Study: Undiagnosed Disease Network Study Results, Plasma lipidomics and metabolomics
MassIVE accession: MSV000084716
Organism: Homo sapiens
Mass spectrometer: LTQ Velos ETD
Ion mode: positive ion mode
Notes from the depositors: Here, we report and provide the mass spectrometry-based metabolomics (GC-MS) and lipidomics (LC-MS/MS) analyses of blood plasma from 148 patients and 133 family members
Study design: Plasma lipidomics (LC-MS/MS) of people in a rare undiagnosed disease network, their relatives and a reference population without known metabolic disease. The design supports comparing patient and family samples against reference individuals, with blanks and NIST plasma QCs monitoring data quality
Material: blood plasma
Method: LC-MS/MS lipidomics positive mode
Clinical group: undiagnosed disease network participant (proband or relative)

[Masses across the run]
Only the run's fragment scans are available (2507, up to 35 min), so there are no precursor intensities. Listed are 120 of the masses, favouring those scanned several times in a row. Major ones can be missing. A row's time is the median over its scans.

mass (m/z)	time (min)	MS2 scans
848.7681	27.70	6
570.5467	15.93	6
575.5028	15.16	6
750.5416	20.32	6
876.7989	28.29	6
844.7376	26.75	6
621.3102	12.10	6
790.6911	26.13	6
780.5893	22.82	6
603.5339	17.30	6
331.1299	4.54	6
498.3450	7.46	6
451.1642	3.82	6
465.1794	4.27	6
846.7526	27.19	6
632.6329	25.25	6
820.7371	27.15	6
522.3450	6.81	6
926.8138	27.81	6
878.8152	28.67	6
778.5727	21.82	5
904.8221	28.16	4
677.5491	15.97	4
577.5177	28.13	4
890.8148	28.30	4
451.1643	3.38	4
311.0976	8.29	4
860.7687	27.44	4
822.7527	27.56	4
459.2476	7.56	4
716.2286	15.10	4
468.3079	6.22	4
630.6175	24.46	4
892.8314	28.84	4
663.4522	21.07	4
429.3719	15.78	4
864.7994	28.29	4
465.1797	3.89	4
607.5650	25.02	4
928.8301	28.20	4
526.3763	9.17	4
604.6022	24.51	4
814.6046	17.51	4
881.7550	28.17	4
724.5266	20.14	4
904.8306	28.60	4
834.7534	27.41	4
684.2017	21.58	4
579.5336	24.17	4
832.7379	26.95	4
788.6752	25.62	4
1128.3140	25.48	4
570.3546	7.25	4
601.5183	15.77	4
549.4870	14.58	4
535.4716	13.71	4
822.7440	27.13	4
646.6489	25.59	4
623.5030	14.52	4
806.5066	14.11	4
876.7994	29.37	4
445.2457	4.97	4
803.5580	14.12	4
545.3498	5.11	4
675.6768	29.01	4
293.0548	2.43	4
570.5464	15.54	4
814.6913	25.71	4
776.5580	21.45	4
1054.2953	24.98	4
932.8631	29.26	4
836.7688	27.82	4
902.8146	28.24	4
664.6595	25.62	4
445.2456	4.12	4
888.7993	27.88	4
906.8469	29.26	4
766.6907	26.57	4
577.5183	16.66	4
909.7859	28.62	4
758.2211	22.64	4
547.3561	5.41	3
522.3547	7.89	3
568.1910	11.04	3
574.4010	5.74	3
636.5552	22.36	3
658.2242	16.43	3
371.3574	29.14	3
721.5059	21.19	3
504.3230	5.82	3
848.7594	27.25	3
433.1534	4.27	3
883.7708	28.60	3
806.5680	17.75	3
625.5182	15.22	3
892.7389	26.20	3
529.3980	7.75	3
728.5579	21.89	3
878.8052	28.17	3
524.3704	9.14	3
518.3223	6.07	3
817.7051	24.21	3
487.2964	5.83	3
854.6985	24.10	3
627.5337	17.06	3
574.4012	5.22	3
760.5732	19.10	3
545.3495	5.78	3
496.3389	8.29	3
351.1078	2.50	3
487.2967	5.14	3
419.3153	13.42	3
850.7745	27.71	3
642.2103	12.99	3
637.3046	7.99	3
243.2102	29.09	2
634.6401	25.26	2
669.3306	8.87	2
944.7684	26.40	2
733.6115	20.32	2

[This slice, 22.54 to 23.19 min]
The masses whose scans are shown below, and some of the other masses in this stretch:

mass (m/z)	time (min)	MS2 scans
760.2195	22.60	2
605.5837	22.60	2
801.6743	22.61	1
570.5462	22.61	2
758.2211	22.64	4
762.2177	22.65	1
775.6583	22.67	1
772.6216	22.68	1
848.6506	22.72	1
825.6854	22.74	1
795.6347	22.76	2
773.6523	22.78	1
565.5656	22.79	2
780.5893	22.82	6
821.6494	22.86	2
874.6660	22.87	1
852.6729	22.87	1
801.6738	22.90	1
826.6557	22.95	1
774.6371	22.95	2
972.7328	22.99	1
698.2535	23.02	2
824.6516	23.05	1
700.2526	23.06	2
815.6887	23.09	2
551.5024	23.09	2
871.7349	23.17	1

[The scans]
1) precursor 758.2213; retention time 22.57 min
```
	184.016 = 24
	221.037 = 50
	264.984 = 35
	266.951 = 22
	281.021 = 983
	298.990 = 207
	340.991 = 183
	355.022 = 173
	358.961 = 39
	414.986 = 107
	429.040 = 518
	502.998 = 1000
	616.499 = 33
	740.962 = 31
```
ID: Likely siloxane background ion. This scan alone may not settle the call.

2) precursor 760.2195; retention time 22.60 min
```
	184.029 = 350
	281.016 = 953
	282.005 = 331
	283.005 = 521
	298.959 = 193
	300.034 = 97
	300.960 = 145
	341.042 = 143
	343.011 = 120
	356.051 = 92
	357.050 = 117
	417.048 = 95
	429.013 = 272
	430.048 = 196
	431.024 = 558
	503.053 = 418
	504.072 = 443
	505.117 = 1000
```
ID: Likely siloxane background ion. This scan alone may not settle the call.

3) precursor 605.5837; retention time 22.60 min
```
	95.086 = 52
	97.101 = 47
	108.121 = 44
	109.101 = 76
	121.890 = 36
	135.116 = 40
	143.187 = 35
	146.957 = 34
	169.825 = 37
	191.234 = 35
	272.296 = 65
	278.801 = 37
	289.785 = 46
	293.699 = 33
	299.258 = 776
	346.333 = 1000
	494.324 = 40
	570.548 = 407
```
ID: Losses from the precursor: H2O + NH3 to 570.548. Small ions: 109.101 C8H13+, 95.086 C7H11+. No confident formula. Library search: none.

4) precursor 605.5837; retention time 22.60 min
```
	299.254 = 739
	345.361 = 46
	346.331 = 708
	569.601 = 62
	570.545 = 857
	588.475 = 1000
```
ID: Likely inorganic or metal-containing ion. This scan alone may not settle the call.

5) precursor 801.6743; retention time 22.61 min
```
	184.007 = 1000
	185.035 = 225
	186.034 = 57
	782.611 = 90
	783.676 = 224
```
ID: Tentatively the lipid SM 41:2;O2 (C46H91N2O6P, [M+H]+). The selected precursor is its M+2 isotope peak.

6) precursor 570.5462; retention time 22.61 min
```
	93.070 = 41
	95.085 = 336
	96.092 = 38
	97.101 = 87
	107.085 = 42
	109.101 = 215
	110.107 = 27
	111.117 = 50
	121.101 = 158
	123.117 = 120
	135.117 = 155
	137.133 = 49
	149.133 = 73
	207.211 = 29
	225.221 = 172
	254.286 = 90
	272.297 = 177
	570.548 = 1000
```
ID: Best ion formula, uncertain: C35H72NO4+. This scan alone may not settle the call.
Fragment ions:
570.548: C35H72NO4+ (precursor)
225.221: C15H29O+
207.211: C15H27+
149.133: C11H17+
137.133: C10H17+
135.117: C10H15+
123.117: C9H15+
121.101: C9H13+
111.117: C8H15+
109.101: C8H13+
107.085: C8H11+
97.101: C7H13+
95.085: C7H11+
93.070: C7H9+

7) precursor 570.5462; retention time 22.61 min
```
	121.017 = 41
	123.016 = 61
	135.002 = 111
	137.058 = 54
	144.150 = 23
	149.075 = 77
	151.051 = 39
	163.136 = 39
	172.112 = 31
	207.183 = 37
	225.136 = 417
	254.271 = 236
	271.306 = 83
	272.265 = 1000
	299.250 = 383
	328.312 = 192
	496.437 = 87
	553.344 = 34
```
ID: Best ion formula, uncertain: C35H72NO4+. This scan alone may not settle the call. Much of the strong signal is not assigned to this ion.

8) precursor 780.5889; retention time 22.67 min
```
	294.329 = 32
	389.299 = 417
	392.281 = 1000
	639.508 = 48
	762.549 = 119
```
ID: Best ion formula, uncertain: C45H83NO7P+.

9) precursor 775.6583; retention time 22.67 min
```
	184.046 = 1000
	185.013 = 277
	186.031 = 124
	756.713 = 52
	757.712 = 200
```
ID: Best ion formula, uncertain: C44H90N2O6P+. The selected precursor is its M+2 isotope peak.

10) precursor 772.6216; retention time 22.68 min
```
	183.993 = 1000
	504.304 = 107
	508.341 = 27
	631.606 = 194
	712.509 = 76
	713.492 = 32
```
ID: Best ion formula, uncertain: C44H87NO7P+. This scan alone may not settle the call.

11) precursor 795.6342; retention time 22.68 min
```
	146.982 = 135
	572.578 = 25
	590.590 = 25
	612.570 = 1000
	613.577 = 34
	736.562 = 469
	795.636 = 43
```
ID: C44H89N2NaO6P+; most likely C44H89N2O6P as [M+Na]+. No structure assigned. Class: Sphingolipids.
Fragment ions:
795.636: C44H89N2NaO6P+ (precursor)
736.562: C41H80NNaO6P+ loss of C3H9N
146.982: C2H5NaO4P+

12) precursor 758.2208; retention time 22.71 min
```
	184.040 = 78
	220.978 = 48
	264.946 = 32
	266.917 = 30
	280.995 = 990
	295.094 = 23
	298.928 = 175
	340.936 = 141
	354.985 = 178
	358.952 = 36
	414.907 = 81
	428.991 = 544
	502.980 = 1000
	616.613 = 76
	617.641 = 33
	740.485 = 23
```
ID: Likely siloxane background ion. This scan alone may not settle the call.

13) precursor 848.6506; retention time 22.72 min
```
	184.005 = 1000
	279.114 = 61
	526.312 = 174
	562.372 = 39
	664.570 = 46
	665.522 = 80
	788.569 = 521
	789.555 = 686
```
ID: The ion is C50H91NO7P+. This scan alone may not settle the call. Much of the strong signal is not assigned to this ion.

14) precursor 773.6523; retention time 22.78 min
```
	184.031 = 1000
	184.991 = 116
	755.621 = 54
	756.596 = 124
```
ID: Elutes with scan 11, and the two masses fit one molecule, C44H89N2O6P, as [M+Na]+ there and [M+H]+ here. That would make the ion C44H90N2O6P+.

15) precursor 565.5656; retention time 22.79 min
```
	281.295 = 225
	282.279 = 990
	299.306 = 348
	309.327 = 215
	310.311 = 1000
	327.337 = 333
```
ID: [M+H]+ of C36H72N2O2; probably N-[2-(hexadecanoylamino)ethyl]octadecanamide, CCCCCCCCCCCCCCCCCC(=O)NCCNC(=O)CCCCCCCCCCCCCCC or a near isomer. Class: Fatty Acyls.
Fragment ions:
327.337: C20H43N2O+
310.311: C20H40NO+
309.327: C20H41N2+
299.306: C18H39N2O+
282.279: C18H36NO+
281.295: C18H37N2+

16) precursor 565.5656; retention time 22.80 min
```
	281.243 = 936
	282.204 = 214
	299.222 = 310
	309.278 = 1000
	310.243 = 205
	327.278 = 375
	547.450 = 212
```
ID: The ion is C36H73N2O2+. This scan alone may not settle the call. Much of the strong signal is not assigned to this ion.

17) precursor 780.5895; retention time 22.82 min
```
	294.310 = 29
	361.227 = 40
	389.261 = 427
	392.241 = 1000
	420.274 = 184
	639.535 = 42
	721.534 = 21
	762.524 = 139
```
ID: Best ion formula, uncertain: C45H83NO7P+. This scan alone may not settle the call.

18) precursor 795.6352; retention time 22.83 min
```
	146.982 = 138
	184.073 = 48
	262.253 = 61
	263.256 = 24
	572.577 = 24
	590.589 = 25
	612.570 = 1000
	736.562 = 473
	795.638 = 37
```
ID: C44H89N2NaO6P+; most likely C44H89N2O6P as [M+Na]+. No structure assigned. Class: Sphingolipids.
Fragment ions:
795.638: C44H89N2NaO6P+ (precursor)
736.562: C41H80NNaO6P+ loss of C3H9N
262.253: C18H32N+
146.982: C2H5NaO4P+

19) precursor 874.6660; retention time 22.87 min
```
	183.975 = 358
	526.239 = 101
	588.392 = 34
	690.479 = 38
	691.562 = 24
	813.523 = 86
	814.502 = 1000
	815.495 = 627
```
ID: Best ion formula, uncertain: C52H93NO7P+. This scan alone may not settle the call. Much of the strong signal is not assigned to this ion.

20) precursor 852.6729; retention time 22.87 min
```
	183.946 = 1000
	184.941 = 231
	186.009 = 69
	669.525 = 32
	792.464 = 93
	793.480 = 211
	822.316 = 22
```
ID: Best ion formula, uncertain: C50H93NO7P+. The selected precursor is its M+2 isotope peak.

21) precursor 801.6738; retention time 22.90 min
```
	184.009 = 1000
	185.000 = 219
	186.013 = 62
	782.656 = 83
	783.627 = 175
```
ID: Best ion formula, uncertain: C46H92N2O6P+. The selected precursor is its M+2 isotope peak.

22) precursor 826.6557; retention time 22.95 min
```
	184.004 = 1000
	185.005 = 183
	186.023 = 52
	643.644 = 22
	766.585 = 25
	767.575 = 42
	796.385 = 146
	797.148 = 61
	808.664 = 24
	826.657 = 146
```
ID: Best ion formula, uncertain: C48H91NO7P+. The selected precursor is its M+2 isotope peak.

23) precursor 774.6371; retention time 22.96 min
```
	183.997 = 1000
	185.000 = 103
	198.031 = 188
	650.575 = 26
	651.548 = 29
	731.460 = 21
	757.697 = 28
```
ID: Best ion formula, uncertain: C44H89NO7P+. This scan alone may not settle the call. Much of the strong signal is not assigned to this ion.

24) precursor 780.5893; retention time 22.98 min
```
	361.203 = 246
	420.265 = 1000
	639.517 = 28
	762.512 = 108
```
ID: The ion is C45H83NO7P+. Class: Glycerophospholipids. This scan alone may not settle the call.
Fragment ions:
420.265: C24H39NO3P+
361.203: C24H27NO2+•

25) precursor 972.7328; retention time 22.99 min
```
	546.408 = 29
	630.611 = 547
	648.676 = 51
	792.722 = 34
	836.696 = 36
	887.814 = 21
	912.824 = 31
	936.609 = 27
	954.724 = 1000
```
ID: Probably Hex2Cer 42:2;O2, C54H101NO13, as [M+H]+. This scan alone may not settle the call.
Fragment ions:
954.724: C54H100NO12+ loss of H2O

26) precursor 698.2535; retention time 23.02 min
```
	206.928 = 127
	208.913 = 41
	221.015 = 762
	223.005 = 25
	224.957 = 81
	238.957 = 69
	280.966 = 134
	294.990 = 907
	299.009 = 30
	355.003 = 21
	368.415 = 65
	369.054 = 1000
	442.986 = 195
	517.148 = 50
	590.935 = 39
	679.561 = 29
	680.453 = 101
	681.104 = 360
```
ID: Likely siloxane background ion. This scan alone may not settle the call.

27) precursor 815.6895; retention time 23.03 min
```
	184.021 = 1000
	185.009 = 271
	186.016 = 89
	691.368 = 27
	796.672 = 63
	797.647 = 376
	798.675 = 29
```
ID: Best ion formula, uncertain: C47H94N2O6P+. The selected precursor is its M+2 isotope peak.

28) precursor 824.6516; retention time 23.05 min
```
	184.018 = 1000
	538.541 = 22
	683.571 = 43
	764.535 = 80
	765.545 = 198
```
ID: Best ion formula, uncertain: C48H91NO7P+. This scan alone may not settle the call. Much of the strong signal is not assigned to this ion.

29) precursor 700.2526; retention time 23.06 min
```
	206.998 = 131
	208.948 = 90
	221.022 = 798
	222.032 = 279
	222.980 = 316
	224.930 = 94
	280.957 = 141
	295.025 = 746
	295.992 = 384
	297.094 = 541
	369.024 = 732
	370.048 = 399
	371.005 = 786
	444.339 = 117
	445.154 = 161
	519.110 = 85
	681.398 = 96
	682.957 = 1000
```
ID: Likely siloxane background ion. This scan alone may not settle the call.

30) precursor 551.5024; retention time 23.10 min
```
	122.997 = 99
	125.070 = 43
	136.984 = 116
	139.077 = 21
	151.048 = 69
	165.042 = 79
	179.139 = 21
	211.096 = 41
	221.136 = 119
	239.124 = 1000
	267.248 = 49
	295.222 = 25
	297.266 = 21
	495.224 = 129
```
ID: The ion is C35H67O4+. This scan alone may not settle the call. Much of the strong signal is not assigned to this ion.

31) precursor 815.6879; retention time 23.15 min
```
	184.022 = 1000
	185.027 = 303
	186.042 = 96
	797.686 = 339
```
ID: Best ion formula, uncertain: C47H94N2O6P+. The selected precursor is its M+2 isotope peak.

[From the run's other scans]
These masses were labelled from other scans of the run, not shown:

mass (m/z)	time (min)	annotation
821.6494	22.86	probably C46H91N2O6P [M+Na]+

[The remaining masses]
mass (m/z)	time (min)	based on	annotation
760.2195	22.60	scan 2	probably a siloxane background ion
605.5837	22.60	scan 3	not assigned
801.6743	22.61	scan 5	perhaps an isotope peak of C46H92N2O6P+
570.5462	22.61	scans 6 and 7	tentatively C35H72NO4+
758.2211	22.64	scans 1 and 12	probably a siloxane background ion
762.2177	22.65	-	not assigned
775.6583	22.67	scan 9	perhaps an isotope peak of C44H90N2O6P+
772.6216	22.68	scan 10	tentatively C44H87NO7P+
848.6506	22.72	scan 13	probably C50H91NO7P+ (the spectrum may be mixed)
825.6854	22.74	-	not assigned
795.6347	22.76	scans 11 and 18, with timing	probably [M+Na]+ of the molecule that gives 773.6523 (C44H89N2O6P)
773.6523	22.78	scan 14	probably C44H89N2O6P [M+H]+
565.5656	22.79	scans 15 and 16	likely N-[2-(hexadecanoylamino)ethyl]octadecanamide or an isomer, C36H72N2O2 [M+H]+, usually a lab contaminant
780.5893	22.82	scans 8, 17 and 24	tentatively C45H83NO7P+
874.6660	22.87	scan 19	tentatively C52H93NO7P+ (the spectrum may be mixed)
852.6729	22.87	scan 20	perhaps an isotope peak of C50H93NO7P+
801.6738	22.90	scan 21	perhaps an isotope peak of C46H92N2O6P+
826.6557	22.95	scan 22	perhaps an isotope peak of C48H91NO7P+
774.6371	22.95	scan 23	tentatively C44H89NO7P+ (the spectrum may be mixed)
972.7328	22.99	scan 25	likely Hex2Cer 42:2;O2, C54H101NO13 [M+H]+
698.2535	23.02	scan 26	probably a siloxane background ion
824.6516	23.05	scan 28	tentatively C48H91NO7P+ (the spectrum may be mixed)
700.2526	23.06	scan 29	probably a siloxane background ion
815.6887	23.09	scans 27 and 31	perhaps an isotope peak of C47H94N2O6P+
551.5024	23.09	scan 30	probably C35H67O4+ (the spectrum may be mixed)
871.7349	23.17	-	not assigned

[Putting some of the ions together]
- At 22.78 min, 2 masses probably come from one molecule, C44H89N2O6P: 773.6523 [M+H]+ and 795.6347 [M+Na]+.